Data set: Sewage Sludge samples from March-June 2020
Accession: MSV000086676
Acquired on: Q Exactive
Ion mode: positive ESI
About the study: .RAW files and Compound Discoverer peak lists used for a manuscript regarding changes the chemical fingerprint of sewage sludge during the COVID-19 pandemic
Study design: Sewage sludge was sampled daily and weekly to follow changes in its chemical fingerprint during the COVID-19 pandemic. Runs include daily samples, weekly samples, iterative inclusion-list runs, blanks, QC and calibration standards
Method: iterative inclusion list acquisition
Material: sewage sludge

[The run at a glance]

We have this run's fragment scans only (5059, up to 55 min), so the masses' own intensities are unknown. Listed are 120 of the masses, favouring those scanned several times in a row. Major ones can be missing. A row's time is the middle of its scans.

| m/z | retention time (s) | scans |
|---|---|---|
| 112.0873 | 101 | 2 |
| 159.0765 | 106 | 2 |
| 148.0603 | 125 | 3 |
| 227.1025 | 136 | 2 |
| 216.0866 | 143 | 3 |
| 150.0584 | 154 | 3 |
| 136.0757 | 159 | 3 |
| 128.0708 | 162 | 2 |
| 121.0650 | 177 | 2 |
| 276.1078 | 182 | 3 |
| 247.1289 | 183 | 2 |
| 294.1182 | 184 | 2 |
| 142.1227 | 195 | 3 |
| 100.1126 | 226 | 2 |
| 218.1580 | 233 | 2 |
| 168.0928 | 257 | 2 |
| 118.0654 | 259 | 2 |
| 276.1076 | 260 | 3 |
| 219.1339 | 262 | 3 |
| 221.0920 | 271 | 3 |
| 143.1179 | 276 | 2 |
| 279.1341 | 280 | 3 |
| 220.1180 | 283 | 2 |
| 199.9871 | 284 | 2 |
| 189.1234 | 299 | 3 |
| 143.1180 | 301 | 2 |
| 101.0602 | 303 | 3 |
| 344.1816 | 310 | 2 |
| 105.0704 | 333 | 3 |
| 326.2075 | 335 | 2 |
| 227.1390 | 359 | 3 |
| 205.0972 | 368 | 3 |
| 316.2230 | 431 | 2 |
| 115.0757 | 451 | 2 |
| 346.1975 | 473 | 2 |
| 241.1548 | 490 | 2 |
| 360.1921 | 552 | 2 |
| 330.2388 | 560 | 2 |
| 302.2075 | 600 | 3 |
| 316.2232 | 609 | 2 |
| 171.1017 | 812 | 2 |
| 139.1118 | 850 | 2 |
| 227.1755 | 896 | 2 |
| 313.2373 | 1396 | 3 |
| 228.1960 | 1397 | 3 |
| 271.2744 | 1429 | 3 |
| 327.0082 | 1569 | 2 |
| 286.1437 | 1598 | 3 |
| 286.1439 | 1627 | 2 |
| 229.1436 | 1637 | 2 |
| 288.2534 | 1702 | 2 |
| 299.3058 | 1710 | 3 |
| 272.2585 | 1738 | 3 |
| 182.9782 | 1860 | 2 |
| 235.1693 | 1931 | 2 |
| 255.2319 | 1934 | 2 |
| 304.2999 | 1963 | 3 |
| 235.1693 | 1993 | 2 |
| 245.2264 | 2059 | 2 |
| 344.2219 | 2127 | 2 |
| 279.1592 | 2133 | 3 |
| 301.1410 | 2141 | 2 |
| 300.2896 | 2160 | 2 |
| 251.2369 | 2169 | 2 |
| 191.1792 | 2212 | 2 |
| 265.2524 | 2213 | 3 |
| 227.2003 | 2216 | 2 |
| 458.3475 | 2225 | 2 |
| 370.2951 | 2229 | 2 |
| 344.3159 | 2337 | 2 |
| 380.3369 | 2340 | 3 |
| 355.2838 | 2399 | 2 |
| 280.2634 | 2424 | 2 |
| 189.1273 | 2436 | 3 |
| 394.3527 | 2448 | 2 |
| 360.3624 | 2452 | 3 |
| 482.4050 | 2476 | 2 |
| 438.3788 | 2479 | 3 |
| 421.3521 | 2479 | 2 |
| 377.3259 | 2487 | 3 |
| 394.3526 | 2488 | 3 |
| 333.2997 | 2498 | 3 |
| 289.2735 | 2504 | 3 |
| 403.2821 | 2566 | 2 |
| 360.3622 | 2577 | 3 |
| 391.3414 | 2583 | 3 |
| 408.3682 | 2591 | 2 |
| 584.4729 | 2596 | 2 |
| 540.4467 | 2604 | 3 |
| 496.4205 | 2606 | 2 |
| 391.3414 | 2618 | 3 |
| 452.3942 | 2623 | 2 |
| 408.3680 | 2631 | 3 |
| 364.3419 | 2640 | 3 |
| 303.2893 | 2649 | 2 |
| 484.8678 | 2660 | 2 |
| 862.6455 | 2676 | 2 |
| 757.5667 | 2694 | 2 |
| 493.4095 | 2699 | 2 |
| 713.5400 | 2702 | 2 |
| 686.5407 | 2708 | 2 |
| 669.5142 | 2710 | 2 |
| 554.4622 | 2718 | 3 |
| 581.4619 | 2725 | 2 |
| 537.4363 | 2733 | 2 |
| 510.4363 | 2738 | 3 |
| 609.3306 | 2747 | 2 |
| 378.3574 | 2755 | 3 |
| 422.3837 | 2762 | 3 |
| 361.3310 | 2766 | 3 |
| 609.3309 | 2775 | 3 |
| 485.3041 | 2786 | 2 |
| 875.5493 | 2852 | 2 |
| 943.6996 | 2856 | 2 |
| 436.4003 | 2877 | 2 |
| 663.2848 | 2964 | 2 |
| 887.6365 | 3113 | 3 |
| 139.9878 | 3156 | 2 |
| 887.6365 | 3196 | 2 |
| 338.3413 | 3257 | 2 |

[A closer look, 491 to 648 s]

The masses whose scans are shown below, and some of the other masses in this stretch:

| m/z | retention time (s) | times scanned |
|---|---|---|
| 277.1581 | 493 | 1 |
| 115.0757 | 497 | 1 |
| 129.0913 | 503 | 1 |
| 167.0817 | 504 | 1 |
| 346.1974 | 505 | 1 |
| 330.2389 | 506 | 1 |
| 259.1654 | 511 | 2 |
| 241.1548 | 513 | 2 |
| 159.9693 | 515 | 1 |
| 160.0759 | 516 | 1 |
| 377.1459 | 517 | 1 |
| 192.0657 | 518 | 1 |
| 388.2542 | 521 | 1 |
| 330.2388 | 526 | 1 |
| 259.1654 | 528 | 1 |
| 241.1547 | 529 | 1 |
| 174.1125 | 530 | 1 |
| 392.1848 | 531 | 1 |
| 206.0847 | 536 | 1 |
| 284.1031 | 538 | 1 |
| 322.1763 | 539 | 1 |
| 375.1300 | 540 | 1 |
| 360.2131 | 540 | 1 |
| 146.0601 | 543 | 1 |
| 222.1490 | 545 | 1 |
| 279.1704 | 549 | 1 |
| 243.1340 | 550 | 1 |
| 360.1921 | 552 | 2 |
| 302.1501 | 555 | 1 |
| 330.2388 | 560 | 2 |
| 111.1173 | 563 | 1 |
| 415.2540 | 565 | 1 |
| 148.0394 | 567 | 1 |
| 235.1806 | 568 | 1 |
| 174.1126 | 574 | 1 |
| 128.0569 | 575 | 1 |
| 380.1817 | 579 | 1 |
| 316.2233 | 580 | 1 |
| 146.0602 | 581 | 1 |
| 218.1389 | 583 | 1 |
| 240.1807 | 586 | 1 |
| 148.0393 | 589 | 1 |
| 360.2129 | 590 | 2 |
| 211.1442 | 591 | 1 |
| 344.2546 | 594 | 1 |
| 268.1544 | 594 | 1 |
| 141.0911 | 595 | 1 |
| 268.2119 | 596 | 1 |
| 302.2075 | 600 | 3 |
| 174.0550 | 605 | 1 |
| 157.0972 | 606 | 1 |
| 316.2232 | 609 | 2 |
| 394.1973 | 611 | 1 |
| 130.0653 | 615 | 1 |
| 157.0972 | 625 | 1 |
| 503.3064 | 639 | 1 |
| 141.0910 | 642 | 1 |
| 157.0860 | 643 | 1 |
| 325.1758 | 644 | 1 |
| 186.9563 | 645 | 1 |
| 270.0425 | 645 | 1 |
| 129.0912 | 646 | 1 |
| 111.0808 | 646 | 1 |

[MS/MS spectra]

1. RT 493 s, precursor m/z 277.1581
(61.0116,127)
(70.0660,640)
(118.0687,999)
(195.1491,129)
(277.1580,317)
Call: Likely formula C12H24N2O3S ([M+H]+, ion C12H25N2O3S+). Class: Carboxylic acids and derivatives.
Annotated peaks: 277.1580 C12H25N2O3S+ precursor; 195.1491 C11H19N2O+; 118.0687 C5H12NS+; 70.0660 C4H8N+; 61.0116 C2H5S+

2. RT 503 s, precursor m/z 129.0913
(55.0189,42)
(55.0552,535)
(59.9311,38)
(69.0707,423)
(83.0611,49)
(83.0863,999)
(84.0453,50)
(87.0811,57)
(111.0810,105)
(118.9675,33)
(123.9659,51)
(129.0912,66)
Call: Likely formula C7H12O2 ([M+H]+, ion C7H13O2+). Class: Lactones.
Annotated peaks: 129.0912 C7H13O2+ precursor; 111.0810 C7H11O+ loss of H2O; 87.0811 C5H11O+ loss of C2H2O; 83.0863 C6H11+ loss of CH2O2; 69.0707 C5H9+ loss of C2H4O2; 55.0552 C4H7+ loss of C3H6O2; 55.0189 C3H3O+ loss of C4H10O
Candidates for C7H12O2 [M+H]+, with the chance of each: CCC1CCCC(=O)O1 4%; 4-butan-2-yloxetan-2-one, CCC(C)C1CC(=O)O1 4%; CC1CCC(=O)OC1C 4%; not listed 88%

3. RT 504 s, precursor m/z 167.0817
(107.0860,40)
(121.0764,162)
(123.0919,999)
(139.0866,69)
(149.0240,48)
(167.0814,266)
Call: Likely formula C8H10N2O2 ([M+H]+, ion C8H11N2O2+). Class: Diazines.
Annotated peaks: 167.0814 C8H11N2O2+ precursor; 139.0866 C7H11N2O+ loss of CO; 123.0919 C7H11N2+ loss of CO2; 121.0764 C7H9N2+ loss of CH2O2

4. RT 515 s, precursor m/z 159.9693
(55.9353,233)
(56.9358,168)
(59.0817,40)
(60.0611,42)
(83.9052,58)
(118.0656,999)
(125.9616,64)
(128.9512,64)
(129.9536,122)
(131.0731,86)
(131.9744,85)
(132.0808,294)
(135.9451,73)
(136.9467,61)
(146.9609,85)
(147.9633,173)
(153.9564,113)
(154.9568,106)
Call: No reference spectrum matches. Formula: undetermined.

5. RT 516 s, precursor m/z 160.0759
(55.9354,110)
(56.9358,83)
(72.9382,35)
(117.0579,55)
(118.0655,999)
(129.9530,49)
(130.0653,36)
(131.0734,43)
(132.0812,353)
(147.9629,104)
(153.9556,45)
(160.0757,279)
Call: Likely formula C10H9NO ([M+H]+, ion C10H10NO+). Class: Indoles and derivatives.
Annotated peaks: 160.0757 C10H10NO+ precursor; 132.0812 C9H10N+ loss of CO; 118.0655 C8H8N+ loss of C2H2O
Candidates for C10H9NO [M+H]+, with the chance of each: Indole-3-acetaldehyde, O=CCc1c[nH]c2ccccc12 14%; not listed 86%

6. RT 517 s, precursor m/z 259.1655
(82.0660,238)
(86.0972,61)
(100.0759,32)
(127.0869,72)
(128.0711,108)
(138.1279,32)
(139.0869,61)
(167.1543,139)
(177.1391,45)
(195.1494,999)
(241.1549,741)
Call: Likely formula C12H22N2O4 ([M+H]+, ion C12H23N2O4+). Class: Carboxylic acids and derivatives.
Annotated peaks: 241.1549 C12H21N2O3+ loss of H2O; 195.1494 C11H19N2O+ loss of CH2O2 + H2O; 177.1391 C11H17N2+; 167.1543 C10H19N2+ loss of C2H4O4; 139.0869 C7H11N2O+; 128.0711 C6H10NO2+; 127.0869 C6H11N2O+; 86.0972 C5H12N+; 82.0660 C5H8N+

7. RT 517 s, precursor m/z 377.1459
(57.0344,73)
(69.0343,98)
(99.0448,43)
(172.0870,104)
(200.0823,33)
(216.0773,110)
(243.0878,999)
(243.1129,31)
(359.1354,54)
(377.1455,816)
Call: Putatively Riboflavin (C17H20N4O6, [M+H]+): Cc1cc2nc3c(=O)[nH]c(=O)nc-3n(CC(O)C(O)C(O)CO)c2cc1C. Belongs to Organoheterocyclic compounds > Pteridines and derivatives.
Annotated peaks: 377.1455 C17H21N4O6+ precursor; 359.1354 C17H19N4O5+ loss of H2O; 216.0773 C11H10N3O2+; 200.0823 C11H10N3O+; 172.0870 C10H10N3+; 99.0448 C5H7O2+; 69.0343 C4H5O+; 57.0344 C3H5O+

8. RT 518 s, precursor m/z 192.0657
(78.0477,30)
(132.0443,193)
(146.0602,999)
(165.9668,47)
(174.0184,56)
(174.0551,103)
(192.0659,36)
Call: Likely (2-oxo-2,3-dihydro-1H-indol-3-yl)acetic acid, O=C(O)CC1C(O)=Nc2ccccc21 (C10H9NO3, [M+H]+). Class: Indoles and derivatives.
Annotated peaks: 192.0659 C10H10NO3+ precursor; 174.0551 C10H8NO2+ loss of H2O; 146.0602 C9H8NO+ loss of CH2O2; 132.0443 C8H6NO+ from *C1C(O)=Nc2ccccc21
Candidates for C10H9NO3 [M+H]+, with the chance of each: (2-oxo-2,3-dihydro-1H-indol-3-yl)acetic acid, O=C(O)CC1C(O)=Nc2ccccc21 75%; 4-hydroxy-1,2-dihydroquinoline-2-carboxylic acid, O=C(O)C1C=C(O)c2ccccc2N1 3%; not listed 22%

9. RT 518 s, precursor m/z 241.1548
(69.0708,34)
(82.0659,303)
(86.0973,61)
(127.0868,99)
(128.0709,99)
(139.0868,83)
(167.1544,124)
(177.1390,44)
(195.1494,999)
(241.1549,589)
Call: Comes out with scan 6, and together they fit one molecule, C12H22N2O4, as [M+H]+ there and [M+H-H2O]+ here. That would make the ion C12H21N2O3+.
Annotated peaks: 241.1549 C12H21N2O3+ precursor; 195.1494 C11H19N2O+ loss of CH2O2; 177.1390 C11H17N2+ loss of CH2O2 + H2O; 167.1544 C10H19N2+ loss of C2H2O3; 139.0868 C7H11N2O+; 128.0709 C6H10NO2+; 127.0868 C6H11N2O+; 86.0973 C5H12N+; 82.0659 C5H8N+

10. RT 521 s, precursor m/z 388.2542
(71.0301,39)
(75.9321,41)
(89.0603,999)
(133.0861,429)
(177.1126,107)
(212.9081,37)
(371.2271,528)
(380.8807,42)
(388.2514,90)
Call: Best structure, with high confidence: Octaethylene glycol, OCCOCCOCCOCCOCCOCCOCCOCCO (C16H34O9, [M+NH4]+). Class: Organooxygen compounds.
Annotated peaks: 388.2514 C16H38NO9+ precursor; 177.1126 C8H17O4+ from *CCOCCOCCOCCO; 133.0861 C6H13O3+ from *CCOCCOCCO; 89.0603 C4H9O2+ from *CCOCCO
Candidates for C16H34O9 [M+NH4]+, with the chance of each: Octaethylene glycol, OCCOCCOCCOCCOCCOCCOCCOCCO 91%; not listed 9%

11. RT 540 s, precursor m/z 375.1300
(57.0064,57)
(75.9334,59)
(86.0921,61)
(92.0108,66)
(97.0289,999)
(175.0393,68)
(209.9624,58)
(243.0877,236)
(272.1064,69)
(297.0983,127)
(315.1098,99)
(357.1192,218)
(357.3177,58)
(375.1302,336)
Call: [M+H]+ of C17H18N4O6; a weak lead is Vitamin B2 aldehyde, Cc1cc2nc3c(=O)[nH]c(=O)nc-3n(CC(O)C(O)C(O)C=O)c2cc1C or something close to it. Class: Pteridines and derivatives.
Annotated peaks: 375.1302 C17H19N4O6+ precursor; 315.1098 C15H15N4O4+ loss of C2H4O2; 243.0877 C11H15O6+; 175.0393 C10H7O3+; 97.0289 C5H5O2+
Candidates for C17H18N4O6 [M+H]+, with the chance of each: Vitamin B2 aldehyde, Cc1cc2nc3c(=O)[nH]c(=O)nc-3n(CC(O)C(O)C(O)C=O)c2cc1C 36%; Cc1cc2nc3c(=O)[nH]c(=O)nc-3n(CC3OC(O)C(O)C3O)c2cc1C 32%; not listed 32%

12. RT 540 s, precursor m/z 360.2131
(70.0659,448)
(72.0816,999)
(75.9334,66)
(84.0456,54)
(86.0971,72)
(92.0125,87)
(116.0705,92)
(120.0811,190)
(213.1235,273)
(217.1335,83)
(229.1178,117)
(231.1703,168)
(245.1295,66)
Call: Likely formula C16H29N3O6 ([M+H]+, ion C16H30N3O6+).
Annotated peaks: 245.1295 C14H17N2O2+; 231.1703 C11H23N2O3+; 213.1235 C10H17N2O3+; 120.0811 C8H10N+; 116.0705 C5H10NO2+; 86.0971 C5H12N+; 84.0456 C4H6NO+; 72.0816 C4H10N+; 70.0659 C4H8N+

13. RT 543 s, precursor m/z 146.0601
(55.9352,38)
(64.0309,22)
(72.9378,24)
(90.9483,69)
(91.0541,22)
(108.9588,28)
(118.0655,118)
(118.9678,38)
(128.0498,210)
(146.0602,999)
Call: Ion formula C9H8NO+; adduct and structure open.
Annotated peaks: 146.0602 C9H8NO+ precursor; 128.0498 C9H6N+ loss of H2O; 118.0655 C8H8N+ loss of CO; 91.0541 C7H7+ loss of C2HNO; 64.0309 C5H4+•

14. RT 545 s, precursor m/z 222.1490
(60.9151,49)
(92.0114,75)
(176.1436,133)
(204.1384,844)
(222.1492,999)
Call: Ion formula C13H20NO2+; adduct and structure open.
Annotated peaks: 222.1492 C13H20NO2+ precursor; 204.1384 C13H18NO+ loss of H2O; 176.1436 C12H18N+ loss of CH2O2

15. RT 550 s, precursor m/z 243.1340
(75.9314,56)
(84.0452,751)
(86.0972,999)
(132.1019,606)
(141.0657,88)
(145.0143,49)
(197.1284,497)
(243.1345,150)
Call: Ion formula C11H19N2O4+; adduct and structure open. Class: Carboxylic acids and derivatives.
Annotated peaks: 243.1345 C11H19N2O4+ precursor; 197.1284 C10H17N2O2+ loss of CH2O2; 141.0657 C6H9N2O2+; 132.1019 C6H14NO2+; 86.0972 C5H12N+; 84.0452 C4H6NO+

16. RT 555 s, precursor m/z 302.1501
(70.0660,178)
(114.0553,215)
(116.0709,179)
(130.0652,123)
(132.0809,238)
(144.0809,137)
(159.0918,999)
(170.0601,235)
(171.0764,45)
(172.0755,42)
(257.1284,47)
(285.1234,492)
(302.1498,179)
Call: trp-pro, NC(Cc1c[nH]c2ccccc12)C(=O)N1CCCC1C(=O)O or a close isomer (C16H19N3O3, [M+H]+). Class: Carboxylic acids and derivatives.
Annotated peaks: 302.1498 C16H20N3O3+ precursor; 172.0755 C11H10NO+; 171.0764 C7H11N2O3+; 170.0601 C11H8NO+; 159.0918 C10H11N2+; 144.0809 C10H10N+; 132.0809 C9H10N+; 130.0652 C9H8N+; 116.0709 C5H10NO2+; 114.0553 C5H8NO2+; 70.0660 C4H8N+

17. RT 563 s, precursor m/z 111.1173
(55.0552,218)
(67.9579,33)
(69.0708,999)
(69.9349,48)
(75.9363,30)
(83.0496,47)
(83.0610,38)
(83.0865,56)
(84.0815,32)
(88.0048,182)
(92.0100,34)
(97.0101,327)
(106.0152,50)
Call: Ion formula C8H15+; adduct and structure open.
Annotated peaks: 83.0865 C6H11+ loss of C2H4; 69.0708 C5H9+ loss of C3H6; 55.0552 C4H7+ loss of C4H8

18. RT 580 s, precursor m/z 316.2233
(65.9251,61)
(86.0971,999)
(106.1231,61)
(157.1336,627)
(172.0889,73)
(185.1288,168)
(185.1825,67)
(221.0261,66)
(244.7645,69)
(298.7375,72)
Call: Likely formula C15H29N3O4 ([M+H]+, ion C15H30N3O4+).
Annotated peaks: 185.1288 C9H17N2O2+; 157.1336 C8H17N2O+; 86.0971 C5H12N+
Candidates for C15H29N3O4 [M+H]+, with the chance of each: Ala-Ile-Ile, CCC(C)C(NC(=O)C(NC(=O)C(C)N)C(C)CC)C(=O)O 8%; Ala-Ile-Leu, CCC(C)C(NC(=O)C(C)N)C(=O)NC(CC(C)C)C(=O)O 6%; Ala-Leu-Ile, CCC(C)C(NC(=O)C(CC(C)C)NC(=O)C(C)N)C(=O)O 5%; Ala-Leu-Leu, CC(C)CC(NC(=O)C(CC(C)C)NC(=O)C(C)N)C(=O)O 3%; not listed 78%

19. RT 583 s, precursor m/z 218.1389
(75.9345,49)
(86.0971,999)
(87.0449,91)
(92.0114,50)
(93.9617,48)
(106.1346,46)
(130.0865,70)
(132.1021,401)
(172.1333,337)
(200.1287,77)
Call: Ion formula C10H20NO4+; adduct and structure open. Class: Carboxylic acids and derivatives.
Annotated peaks: 200.1287 C10H18NO3+ loss of H2O; 172.1333 C9H18NO2+ loss of CH2O2; 132.1021 C6H14NO2+ loss of C4H6O2; 130.0865 C6H12NO2+ loss of C4H8O2; 87.0449 C4H7O2+; 86.0971 C5H12N+

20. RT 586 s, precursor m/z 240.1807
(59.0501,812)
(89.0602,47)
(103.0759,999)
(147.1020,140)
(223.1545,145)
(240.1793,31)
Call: Best structure, with high confidence: Tetraglyme, COCCOCCOCCOCCOC (C10H22O5, [M+NH4]+). Class: Organooxygen compounds.
Annotated peaks: 240.1793 C10H26NO5+ precursor; 223.1545 C10H23O5+ loss of NH3; 147.1020 C7H15O3+ from *CCOCCOCCOC; 103.0759 C5H11O2+ from *CCOCCOC; 89.0602 C4H9O2+ from *COCCOC; 59.0501 C3H7O+
Candidates for C10H22O5 [M+NH4]+, with the chance of each: Tetraglyme, COCCOCCOCCOCCOC 99%; not listed 1%

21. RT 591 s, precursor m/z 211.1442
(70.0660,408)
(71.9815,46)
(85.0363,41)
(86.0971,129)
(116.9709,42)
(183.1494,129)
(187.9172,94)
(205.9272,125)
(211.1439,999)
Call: [M+H]+ of C11H18N2O2; a weak lead is Cyclo(proline-leucine), CC(C)CC1NC(=O)C2CCCN2C1=O or something close to it. Class: Carboxylic acids and derivatives.
Annotated peaks: 211.1439 C11H19N2O2+ precursor; 183.1494 C10H19N2O+ loss of CO; 86.0971 C5H12N+; 70.0660 C4H8N+

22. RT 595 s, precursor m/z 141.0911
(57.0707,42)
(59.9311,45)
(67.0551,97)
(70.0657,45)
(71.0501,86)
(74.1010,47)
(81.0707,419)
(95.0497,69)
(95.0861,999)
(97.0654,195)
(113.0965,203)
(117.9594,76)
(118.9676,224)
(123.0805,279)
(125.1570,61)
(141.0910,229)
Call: Ion formula C8H13O2+; adduct and structure open.
Annotated peaks: 141.0910 C8H13O2+ precursor; 123.0805 C8H11O+ loss of H2O; 113.0965 C7H13O+ loss of CO; 97.0654 C6H9O+ loss of C2H4O; 95.0861 C7H11+ loss of CH2O2; 95.0497 C6H7O+ loss of C2H6O; 81.0707 C6H9+ loss of C2H4O2; 71.0501 C4H7O+ loss of C4H6O; 67.0551 C5H7+ loss of C3H6O2; 57.0707 C4H9+ loss of C4H4O2

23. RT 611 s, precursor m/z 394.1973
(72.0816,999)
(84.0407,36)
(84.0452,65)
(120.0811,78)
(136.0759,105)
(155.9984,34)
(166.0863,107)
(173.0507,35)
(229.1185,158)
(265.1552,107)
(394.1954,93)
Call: Likely formula C19H27N3O6 ([M+H]+, ion C19H28N3O6+).
Annotated peaks: 394.1954 C19H28N3O6+ precursor; 265.1552 C14H21N2O3+; 229.1185 C10H17N2O4+; 166.0863 C9H12NO2+; 136.0759 C8H10NO+; 120.0811 C8H10N+; 84.0452 C4H6NO+; 72.0816 C4H10N+
Candidates for C19H27N3O6 [M+H]+, with the chance of each: Glu-Val-Phe, CC(C)C(NC(=O)C(N)CCC(=O)O)C(=O)NC(Cc1ccccc1)C(=O)O 10%; CC(C)C(NC(=O)CCC(N)C(=O)O)C(=O)NC(Cc1ccccc1)C(=O)O (in silico) 10%; Val-Phe-Glu, CC(C)C(N)C(=O)NC(Cc1ccccc1)C(=O)NC(CCC(=O)O)C(=O)O 4%; Val-Glu-Phe, CC(C)C(N)C(=O)NC(CCC(=O)O)C(=O)NC(Cc1ccccc1)C(=O)O 4%; not listed 72%

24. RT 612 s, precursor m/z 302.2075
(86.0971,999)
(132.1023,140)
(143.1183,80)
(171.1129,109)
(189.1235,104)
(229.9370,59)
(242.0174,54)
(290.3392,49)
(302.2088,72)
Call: Likely formula C14H27N3O4 ([M+H]+, ion C14H28N3O4+).
Annotated peaks: 302.2088 C14H28N3O4+ precursor; 189.1235 C8H17N2O3+; 171.1129 C8H15N2O2+; 143.1183 C7H15N2O+; 132.1023 C6H14NO2+; 86.0971 C5H12N+
Candidates for C14H27N3O4 [M+H]+, with the chance of each: CC(C)CC(N)C(=O)NCC(=O)NC(CC(C)C)C(=O)O 13%; Leu-Gly-Ile, CCC(C)C(NC(=O)CNC(=O)C(N)CC(C)C)C(=O)O 8%; Ile-Gly-Leu, CCC(C)C(N)C(=O)NCC(=O)NC(CC(C)C)C(=O)O 7%; Ile-Gly-Ile, CCC(C)C(N)C(=O)NCC(=O)NC(C(=O)O)C(C)CC 5%; not listed 67%

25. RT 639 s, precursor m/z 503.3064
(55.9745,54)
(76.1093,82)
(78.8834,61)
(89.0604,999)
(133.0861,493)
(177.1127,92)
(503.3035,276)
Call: Best structure, with high confidence: undecaethylene glycol, OCCOCCOCCOCCOCCOCCOCCOCCOCCOCCOCCO (C22H46O12, [M+H]+). Class: Organooxygen compounds.
Annotated peaks: 503.3035 C22H47O12+ precursor; 177.1127 C8H17O4+ from *CCOCCOCCOCCO; 133.0861 C6H13O3+ from *CCOCCOCCO; 89.0604 C4H9O2+ from *CCOCCO
Candidates for C22H46O12 [M+H]+, with the chance of each: undecaethylene glycol, OCCOCCOCCOCCOCCOCCOCCOCCOCCOCCOCCO 93%; not listed 7%

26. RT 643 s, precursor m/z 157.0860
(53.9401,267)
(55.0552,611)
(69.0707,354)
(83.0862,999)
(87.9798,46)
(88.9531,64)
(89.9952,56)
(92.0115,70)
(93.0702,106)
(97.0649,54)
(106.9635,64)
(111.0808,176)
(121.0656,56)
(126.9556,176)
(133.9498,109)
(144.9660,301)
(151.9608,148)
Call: Ion formula C8H13O3+; adduct and structure open.
Annotated peaks: 121.0656 C8H9O+ loss of 2 H2O; 111.0808 C7H11O+ loss of CH2O2; 97.0649 C6H9O+ loss of C2H4O2; 93.0702 C7H9+ loss of CH2O2 + H2O; 83.0862 C6H11+ loss of C2H2O3; 69.0707 C5H9+ loss of C3H4O3; 55.0552 C4H7+

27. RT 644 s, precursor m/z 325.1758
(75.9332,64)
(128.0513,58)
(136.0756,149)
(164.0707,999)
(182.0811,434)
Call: Likely formula C16H24N2O5 ([M+H]+, ion C16H25N2O5+).
Annotated peaks: 182.0811 C9H12NO3+; 164.0707 C9H10NO2+; 136.0756 C8H10NO+

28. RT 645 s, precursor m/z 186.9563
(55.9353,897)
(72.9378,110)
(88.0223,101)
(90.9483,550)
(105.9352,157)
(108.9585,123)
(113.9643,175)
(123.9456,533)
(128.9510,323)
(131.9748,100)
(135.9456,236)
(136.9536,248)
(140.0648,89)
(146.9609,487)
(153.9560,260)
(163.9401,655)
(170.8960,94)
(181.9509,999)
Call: Reads as inorganic or metal-containing ion.

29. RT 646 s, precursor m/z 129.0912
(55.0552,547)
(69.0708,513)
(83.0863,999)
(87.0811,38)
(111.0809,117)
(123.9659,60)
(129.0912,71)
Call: Likely formula C7H12O2 ([M+H]+, ion C7H13O2+). Class: Lactones.
Annotated peaks: 129.0912 C7H13O2+ precursor; 111.0809 C7H11O+ loss of H2O; 83.0863 C6H11+ loss of CH2O2; 69.0708 C5H9+ loss of C2H4O2; 55.0552 C4H7+ loss of C3H6O2
Candidates for C7H12O2 [M+H]+, with the chance of each: CCC1CCCC(=O)O1 4%; 4-butan-2-yloxetan-2-one, CCC(C)C1CC(=O)O1 4%; CC1CCC(=O)OC1C 4%; not listed 88%

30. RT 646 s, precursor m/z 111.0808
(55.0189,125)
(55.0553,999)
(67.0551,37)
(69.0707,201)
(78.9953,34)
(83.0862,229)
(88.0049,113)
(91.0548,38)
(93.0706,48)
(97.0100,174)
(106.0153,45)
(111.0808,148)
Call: Comes out with scan 29, and the two masses fit one molecule, C7H12O2, as [M+H]+ there and [M+H-H2O]+ here. That would make the ion C7H11O+.
Annotated peaks: 111.0808 C7H11O+ precursor; 93.0706 C7H9+ loss of H2O; 83.0862 C6H11+ loss of CO; 69.0707 C5H9+ loss of C2H2O; 55.0553 C4H7+ loss of C3H4O; 55.0189 C3H3O+ loss of C4H8
Candidates for C7H12O2 [M+H-H2O]+, with the chance of each: 2-heptenoic acid, CCCCC=CC(=O)O 13%; 5-propyloxolan-2-one, CCCC1CCC(=O)O1 6%; not listed 81%

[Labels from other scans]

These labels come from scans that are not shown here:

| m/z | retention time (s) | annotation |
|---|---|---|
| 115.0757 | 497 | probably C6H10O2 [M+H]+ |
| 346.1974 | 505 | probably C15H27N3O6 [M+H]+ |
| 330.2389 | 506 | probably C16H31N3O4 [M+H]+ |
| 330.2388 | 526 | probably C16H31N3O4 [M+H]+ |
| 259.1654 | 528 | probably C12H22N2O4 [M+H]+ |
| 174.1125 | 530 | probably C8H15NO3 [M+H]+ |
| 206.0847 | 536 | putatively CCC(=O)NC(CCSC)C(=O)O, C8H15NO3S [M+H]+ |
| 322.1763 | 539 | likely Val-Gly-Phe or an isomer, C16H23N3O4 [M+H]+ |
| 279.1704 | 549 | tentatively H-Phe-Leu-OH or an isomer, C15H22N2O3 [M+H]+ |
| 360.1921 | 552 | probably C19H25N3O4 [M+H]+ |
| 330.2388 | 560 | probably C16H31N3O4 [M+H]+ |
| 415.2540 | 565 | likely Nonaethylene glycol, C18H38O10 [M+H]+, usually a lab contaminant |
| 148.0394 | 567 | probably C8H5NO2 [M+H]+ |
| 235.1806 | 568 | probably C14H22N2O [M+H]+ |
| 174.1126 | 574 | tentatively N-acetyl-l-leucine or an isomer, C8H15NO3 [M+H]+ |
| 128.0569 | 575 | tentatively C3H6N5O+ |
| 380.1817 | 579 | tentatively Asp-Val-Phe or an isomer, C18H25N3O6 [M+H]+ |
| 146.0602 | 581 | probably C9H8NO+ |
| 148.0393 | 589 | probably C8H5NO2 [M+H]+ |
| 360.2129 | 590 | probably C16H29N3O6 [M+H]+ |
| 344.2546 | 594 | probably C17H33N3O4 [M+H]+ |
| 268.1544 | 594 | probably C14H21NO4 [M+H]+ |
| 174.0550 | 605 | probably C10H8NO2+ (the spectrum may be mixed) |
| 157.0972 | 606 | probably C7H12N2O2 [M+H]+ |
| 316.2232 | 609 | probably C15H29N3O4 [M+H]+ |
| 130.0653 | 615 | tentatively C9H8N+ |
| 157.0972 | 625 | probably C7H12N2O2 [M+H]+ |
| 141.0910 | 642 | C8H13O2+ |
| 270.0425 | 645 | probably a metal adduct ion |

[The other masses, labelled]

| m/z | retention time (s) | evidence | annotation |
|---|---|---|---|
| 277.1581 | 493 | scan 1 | probably C12H24N2O3S [M+H]+ |
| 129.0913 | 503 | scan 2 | probably C7H12O2 [M+H]+ |
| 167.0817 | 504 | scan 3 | probably C8H10N2O2 [M+H]+ |
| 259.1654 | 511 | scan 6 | probably C12H22N2O4 [M+H]+ |
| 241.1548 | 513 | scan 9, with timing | probably [M+H-H2O]+ of the molecule that gives 259.1654 (C12H22N2O4) |
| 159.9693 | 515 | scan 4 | not assigned |
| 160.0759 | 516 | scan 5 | probably C10H9NO [M+H]+ |
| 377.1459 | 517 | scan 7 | putatively Riboflavin, C17H20N4O6 [M+H]+ |
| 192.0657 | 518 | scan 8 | likely (2-oxo-2,3-dihydro-1H-indol-3-yl)acetic acid, C10H9NO3 [M+H]+ |
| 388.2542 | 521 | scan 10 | Octaethylene glycol, C16H34O9 [M+NH4]+, usually a lab contaminant |
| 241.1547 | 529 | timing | probably [M+H-H2O]+ of the molecule that gives 259.1654 (C12H22N2O4) |
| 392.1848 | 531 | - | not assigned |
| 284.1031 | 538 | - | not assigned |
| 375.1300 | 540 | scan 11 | tentatively Vitamin B2 aldehyde or an isomer, C17H18N4O6 [M+H]+ |
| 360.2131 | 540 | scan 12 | probably C16H29N3O6 [M+H]+ |
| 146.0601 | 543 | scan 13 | C9H8NO+ |
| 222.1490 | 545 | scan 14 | C13H20NO2+ |
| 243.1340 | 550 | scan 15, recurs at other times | C11H19N2O4+ (perhaps background, or a peak's tail) |
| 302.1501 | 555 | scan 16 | trp-pro or an isomer, C16H19N3O3 [M+H]+ |
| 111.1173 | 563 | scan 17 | C8H15+ |
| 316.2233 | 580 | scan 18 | probably C15H29N3O4 [M+H]+ |
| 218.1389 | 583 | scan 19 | C10H20NO4+ |
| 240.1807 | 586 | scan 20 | Tetraglyme, C10H22O5 [M+NH4]+, usually a lab contaminant |
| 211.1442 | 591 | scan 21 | tentatively Cyclo(proline-leucine) or an isomer, C11H18N2O2 [M+H]+ |
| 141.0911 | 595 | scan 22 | C8H13O2+ |
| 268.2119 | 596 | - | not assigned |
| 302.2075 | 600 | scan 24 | probably C14H27N3O4 [M+H]+ |
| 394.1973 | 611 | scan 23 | probably C19H27N3O6 [M+H]+ |
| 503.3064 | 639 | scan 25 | undecaethylene glycol, C22H46O12 [M+H]+, usually a lab contaminant |
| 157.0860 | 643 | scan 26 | C8H13O3+ |
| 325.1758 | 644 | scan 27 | probably C16H24N2O5 [M+H]+ |
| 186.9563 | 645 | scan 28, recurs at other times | probably an inorganic or metal-containing ion (perhaps background, or a peak's tail) |
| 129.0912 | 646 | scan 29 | probably C7H12O2 [M+H]+ |
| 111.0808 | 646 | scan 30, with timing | probably [M+H-H2O]+ of the molecule that gives 129.0912 (C7H12O2) |

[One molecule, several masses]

- At 511 s, 2 masses probably come from one molecule, C12H22N2O4: 259.1654 [M+H]+ and 241.1548 [M+H-H2O]+.
- At 528 s, 2 masses probably come from one molecule, C12H22N2O4: 259.1654 [M+H]+ and 241.1547 [M+H-H2O]+.
- At 646 s, 2 masses probably come from one molecule, C7H12O2: 129.0912 [M+H]+ and 111.0808 [M+H-H2O]+.